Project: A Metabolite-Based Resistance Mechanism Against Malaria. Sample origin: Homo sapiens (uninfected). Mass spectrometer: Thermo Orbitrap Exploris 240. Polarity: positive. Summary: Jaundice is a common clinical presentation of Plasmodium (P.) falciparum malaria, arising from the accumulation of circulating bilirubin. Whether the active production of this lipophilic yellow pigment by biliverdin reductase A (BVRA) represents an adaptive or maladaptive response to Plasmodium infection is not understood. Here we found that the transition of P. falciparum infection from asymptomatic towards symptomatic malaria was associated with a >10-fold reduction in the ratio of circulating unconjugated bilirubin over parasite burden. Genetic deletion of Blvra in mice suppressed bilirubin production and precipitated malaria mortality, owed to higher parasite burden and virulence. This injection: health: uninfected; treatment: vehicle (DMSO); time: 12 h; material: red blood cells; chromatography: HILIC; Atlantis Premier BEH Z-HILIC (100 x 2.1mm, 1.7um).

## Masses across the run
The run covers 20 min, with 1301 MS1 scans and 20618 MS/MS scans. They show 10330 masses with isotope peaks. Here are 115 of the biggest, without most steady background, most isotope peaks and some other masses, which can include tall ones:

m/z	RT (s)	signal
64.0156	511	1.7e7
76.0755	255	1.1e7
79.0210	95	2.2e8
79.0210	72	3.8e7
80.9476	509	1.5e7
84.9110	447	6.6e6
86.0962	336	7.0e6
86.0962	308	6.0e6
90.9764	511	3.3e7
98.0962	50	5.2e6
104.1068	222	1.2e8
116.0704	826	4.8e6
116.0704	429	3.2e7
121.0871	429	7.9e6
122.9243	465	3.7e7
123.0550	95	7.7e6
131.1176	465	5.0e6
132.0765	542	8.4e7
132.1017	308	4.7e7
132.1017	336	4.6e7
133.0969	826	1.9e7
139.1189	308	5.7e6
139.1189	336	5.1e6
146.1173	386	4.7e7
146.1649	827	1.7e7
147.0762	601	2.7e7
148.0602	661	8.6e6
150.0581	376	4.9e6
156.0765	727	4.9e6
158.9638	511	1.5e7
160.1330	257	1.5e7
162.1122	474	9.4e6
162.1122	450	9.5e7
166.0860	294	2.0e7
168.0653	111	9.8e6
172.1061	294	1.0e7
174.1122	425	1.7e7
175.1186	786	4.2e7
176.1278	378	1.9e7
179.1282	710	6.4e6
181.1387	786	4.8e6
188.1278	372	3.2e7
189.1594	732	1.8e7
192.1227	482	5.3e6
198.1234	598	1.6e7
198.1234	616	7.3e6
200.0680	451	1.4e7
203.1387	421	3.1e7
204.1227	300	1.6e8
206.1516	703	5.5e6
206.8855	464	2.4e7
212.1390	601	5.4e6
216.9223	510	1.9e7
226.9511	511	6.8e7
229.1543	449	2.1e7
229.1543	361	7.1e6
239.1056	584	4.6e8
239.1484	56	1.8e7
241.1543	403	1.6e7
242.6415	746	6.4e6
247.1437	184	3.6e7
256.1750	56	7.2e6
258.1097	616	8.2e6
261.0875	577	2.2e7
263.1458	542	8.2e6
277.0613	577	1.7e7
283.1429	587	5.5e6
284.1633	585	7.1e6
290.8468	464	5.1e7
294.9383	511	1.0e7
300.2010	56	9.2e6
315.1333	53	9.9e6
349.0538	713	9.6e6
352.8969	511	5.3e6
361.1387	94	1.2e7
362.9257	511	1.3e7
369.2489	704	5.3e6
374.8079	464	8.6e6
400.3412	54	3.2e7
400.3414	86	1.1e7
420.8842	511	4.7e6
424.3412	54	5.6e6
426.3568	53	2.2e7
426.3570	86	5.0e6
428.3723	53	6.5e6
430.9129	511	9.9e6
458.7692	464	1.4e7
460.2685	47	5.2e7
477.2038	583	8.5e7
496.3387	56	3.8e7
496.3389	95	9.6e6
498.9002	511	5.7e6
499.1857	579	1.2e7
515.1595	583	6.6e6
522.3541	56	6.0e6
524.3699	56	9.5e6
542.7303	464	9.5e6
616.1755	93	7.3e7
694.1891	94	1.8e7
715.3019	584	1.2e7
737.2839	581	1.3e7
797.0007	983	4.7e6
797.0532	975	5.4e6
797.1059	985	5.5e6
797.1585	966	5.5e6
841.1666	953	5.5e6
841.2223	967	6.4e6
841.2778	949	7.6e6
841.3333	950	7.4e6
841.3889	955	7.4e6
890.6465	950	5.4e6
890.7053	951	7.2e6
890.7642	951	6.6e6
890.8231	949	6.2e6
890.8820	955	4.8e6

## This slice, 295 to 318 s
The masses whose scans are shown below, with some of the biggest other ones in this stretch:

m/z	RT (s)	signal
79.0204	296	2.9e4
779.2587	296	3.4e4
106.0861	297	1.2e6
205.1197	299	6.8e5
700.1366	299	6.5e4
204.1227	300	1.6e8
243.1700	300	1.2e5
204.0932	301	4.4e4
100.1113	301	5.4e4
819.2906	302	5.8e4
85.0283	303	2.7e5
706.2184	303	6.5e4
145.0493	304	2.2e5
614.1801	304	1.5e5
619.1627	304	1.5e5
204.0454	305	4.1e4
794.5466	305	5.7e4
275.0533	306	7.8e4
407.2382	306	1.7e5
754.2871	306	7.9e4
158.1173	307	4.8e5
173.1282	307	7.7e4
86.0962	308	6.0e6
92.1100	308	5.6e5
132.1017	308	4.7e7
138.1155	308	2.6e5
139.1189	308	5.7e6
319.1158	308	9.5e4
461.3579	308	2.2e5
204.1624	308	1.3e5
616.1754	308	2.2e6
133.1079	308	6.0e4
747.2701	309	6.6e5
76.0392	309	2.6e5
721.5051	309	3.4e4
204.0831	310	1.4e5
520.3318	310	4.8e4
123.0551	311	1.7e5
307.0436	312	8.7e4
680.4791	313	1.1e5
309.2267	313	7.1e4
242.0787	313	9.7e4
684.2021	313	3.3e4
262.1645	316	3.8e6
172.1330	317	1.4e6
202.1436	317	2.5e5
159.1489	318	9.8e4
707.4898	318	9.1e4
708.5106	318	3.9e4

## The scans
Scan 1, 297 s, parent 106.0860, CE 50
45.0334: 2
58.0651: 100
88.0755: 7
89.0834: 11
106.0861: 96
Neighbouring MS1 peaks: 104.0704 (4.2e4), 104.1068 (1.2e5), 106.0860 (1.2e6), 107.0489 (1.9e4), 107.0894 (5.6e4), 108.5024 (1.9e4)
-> C4H12NO2+; most likely C4H11NO2 as [M+H]+. No structure assigned. (p = 0.92).
Candidates for C4H11NO2 [M+H]+, with the chance of each: 2-hydroxy-N,N-dimethylethanamine oxide, C[N+](C)([O-])CCO: 49%; none of these: 51%

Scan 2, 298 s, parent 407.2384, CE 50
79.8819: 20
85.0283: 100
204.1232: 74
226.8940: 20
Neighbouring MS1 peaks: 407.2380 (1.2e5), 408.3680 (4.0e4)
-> Best ion formula, uncertain: C18H35N2O8+. Another ion of the same compound would help confirm this. (p = 0.89)

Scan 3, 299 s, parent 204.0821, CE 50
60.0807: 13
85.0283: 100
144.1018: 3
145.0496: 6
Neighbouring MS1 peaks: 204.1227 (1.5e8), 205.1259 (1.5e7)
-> No confident match or formula. The spectrum may be mixed.

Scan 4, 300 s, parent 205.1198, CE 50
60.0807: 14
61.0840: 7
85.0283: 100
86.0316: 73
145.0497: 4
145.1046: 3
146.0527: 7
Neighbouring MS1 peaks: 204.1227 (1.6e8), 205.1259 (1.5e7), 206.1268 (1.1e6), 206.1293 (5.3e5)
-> Fragments with one fitting formula: 85.0283 C4H5O2+, 60.0807 C3H10N+. The spectrum may be mixed.

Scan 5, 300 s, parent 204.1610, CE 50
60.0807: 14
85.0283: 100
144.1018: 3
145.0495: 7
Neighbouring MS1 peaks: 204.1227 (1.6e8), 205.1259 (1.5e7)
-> Fragments with one fitting formula: 60.0807 C3H10N+. The spectrum may be mixed.

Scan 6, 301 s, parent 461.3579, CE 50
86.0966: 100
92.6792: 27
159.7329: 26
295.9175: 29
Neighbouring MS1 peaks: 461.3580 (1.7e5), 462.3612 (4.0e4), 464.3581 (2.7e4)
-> Best ion formula, uncertain: C24H49N2O6+. This scan alone may not settle the call. (p = 0.85)

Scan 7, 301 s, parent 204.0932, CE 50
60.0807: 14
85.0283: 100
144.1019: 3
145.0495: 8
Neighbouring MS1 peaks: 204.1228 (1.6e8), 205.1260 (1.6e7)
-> No annotation. The spectrum may be mixed.

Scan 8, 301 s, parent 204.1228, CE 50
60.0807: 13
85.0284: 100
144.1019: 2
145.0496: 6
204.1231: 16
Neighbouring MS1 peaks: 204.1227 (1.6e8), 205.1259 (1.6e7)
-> Composition C9H18NO4+; not identified further. (p = 1.00)

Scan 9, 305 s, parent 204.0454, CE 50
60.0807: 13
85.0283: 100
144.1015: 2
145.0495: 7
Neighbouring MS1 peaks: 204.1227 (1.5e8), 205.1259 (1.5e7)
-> Fragments with one fitting formula: 145.0495 C6H9O4+, 85.0283 C4H5O2+. The spectrum may be mixed.

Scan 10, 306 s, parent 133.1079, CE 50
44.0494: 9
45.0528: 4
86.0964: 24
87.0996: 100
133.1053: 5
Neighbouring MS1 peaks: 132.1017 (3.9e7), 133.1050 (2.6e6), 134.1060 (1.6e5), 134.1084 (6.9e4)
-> Fragments with one fitting formula: 86.0964 C5H12N+, 44.0494 C2H6N+.

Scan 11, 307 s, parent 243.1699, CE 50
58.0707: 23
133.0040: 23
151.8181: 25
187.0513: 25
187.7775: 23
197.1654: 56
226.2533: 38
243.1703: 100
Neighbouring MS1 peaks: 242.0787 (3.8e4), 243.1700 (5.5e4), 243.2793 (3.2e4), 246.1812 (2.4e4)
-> Losses from the precursor: CH2O2 to 197.1654. Best ion formula, uncertain: C12H23N2O3+. This scan alone may not settle the call.

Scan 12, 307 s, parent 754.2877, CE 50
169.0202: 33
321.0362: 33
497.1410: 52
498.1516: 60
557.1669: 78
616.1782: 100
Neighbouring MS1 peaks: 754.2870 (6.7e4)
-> Formula C34H42F3N5O11 ([M+H]+), rings plus double bonds: 15. No structure assigned.

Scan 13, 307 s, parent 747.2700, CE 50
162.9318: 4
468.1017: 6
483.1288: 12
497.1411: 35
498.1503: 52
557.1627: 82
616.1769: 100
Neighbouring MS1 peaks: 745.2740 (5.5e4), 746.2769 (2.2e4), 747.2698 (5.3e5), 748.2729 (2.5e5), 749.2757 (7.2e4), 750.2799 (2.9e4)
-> Formula candidates: C34H43N4O15+, score 0.11.

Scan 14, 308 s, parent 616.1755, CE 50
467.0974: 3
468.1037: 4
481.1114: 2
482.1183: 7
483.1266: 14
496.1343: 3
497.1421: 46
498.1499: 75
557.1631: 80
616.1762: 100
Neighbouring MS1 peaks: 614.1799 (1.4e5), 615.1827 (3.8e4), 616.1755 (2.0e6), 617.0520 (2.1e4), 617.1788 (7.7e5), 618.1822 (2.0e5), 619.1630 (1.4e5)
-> Formula candidates: C28H30N3O13+, score 0.09.

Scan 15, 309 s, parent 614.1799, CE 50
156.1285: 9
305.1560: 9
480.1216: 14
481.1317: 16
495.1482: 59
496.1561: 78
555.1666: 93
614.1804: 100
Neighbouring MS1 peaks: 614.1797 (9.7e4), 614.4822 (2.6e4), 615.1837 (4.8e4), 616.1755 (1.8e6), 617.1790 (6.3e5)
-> Not annotated.

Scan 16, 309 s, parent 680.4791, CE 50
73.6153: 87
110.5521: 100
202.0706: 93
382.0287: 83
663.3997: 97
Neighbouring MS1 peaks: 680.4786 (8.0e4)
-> Best ion formula, uncertain: C42H67NO4P+. Another ion of the same compound would help confirm this. Much of the strong signal is not assigned to this ion.

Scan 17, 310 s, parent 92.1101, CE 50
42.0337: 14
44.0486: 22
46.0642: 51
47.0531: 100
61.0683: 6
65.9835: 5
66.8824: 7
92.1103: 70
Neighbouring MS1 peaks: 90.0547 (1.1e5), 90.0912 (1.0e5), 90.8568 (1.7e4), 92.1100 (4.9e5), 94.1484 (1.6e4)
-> Losses from the precursor: C2H7N to 47.0531.

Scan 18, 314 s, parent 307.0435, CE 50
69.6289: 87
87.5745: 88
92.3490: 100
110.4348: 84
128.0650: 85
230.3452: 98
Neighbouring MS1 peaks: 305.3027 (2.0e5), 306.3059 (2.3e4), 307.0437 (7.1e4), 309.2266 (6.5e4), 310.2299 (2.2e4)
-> Best ion formula, uncertain: C10H12KN4O5+. Another ion of the same compound would help confirm this. Much of the strong signal is not assigned to this ion.

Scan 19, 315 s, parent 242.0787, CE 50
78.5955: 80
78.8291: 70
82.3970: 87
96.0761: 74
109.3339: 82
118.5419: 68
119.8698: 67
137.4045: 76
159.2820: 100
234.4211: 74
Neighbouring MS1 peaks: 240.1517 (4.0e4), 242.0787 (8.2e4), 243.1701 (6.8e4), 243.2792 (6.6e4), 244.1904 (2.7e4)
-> Composition C9H17KNO4+; not identified further. Another ion of the same compound would help confirm this. Much of the strong signal is not assigned to this ion.

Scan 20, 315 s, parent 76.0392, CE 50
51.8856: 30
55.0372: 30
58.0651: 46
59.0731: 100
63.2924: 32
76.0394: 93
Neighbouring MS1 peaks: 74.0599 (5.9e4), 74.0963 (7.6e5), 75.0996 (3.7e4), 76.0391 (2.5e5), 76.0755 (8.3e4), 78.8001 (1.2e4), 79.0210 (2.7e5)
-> Best ion formula, uncertain: C2H6NO2+. Much of the strong signal is not assigned to this ion.

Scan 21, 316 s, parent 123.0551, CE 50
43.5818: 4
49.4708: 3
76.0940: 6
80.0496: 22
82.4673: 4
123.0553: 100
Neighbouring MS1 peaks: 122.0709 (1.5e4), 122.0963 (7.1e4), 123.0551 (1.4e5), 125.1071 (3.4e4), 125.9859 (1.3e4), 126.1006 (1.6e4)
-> Losses from the precursor: HNCO to 80.0496. C6H7N2O+; most likely C6H6N2O as [M+H]+. No structure assigned. This scan alone may not settle the call. (p = 0.80).
Candidates for C6H6N2O [M+H]+, with the chance of each: Nicotinamide, NC(=O)c1cccnc1: 39%; Isonicotinamide, NC(=O)c1ccncc1: 8%; 4H-pyrrolo[1,2-e][1,2,5]oxadiazine, C1=NOc2cccn2C1: 4%; none of these: 49%

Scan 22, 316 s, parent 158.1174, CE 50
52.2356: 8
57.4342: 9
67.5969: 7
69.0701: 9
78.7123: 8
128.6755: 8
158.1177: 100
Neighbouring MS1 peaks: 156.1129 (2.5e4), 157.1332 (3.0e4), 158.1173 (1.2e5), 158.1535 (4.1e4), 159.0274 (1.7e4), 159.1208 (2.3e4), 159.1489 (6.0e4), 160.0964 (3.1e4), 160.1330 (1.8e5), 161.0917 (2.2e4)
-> Composition C8H16NO2+; not identified further. This scan alone may not settle the call.

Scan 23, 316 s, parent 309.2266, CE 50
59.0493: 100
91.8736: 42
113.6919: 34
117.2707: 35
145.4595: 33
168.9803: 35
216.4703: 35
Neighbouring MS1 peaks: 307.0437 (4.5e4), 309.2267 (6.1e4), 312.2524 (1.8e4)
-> C15H33O6+; most likely C15H32O6 as [M+H]+. No structure assigned. Much of the strong signal is not assigned to this ion.

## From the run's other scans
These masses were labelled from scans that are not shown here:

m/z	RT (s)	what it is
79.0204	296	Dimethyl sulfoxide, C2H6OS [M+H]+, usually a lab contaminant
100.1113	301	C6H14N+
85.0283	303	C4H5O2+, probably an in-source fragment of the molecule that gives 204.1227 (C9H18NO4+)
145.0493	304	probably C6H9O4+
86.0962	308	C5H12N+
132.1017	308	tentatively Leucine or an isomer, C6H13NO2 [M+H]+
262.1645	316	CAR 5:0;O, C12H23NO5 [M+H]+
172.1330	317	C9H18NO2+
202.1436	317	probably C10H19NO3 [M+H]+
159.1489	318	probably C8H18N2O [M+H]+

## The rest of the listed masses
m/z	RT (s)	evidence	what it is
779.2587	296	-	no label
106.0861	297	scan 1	probably C4H11NO2 [M+H]+
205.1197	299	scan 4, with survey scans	probably an isotope peak of 204.1227
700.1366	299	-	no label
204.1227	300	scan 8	C9H18NO4+
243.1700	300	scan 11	tentatively C12H23N2O3+
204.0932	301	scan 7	no label
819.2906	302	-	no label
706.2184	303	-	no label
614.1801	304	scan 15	no label
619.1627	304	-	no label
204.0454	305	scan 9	no label
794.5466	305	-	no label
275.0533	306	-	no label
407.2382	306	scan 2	tentatively C18H35N2O8+
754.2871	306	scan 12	probably C34H42F3N5O11 [M+H]+
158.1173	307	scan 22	probably C8H16NO2+
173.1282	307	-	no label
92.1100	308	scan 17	no label
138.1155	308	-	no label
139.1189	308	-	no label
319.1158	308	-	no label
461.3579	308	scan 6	tentatively C24H49N2O6+
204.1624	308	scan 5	no label
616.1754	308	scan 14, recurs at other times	no label (perhaps background, or a peak's tail)
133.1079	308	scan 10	no label
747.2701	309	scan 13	no label
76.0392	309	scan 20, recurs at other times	tentatively C2H6NO2+ (the spectrum may be mixed) (perhaps background, or a peak's tail)
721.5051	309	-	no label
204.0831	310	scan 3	no label
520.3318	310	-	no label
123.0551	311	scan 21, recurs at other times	probably C6H6N2O [M+H]+ (perhaps background, or a peak's tail)
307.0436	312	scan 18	tentatively C10H12KN4O5+ (the spectrum may be mixed)
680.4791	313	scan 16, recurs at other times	tentatively C42H67NO4P+ (the spectrum may be mixed) (perhaps background, or a peak's tail)
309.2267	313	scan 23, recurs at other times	probably C15H32O6 [M+H]+ (the spectrum may be mixed) (perhaps background, or a peak's tail)
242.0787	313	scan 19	probably C9H17KNO4+ (the spectrum may be mixed)
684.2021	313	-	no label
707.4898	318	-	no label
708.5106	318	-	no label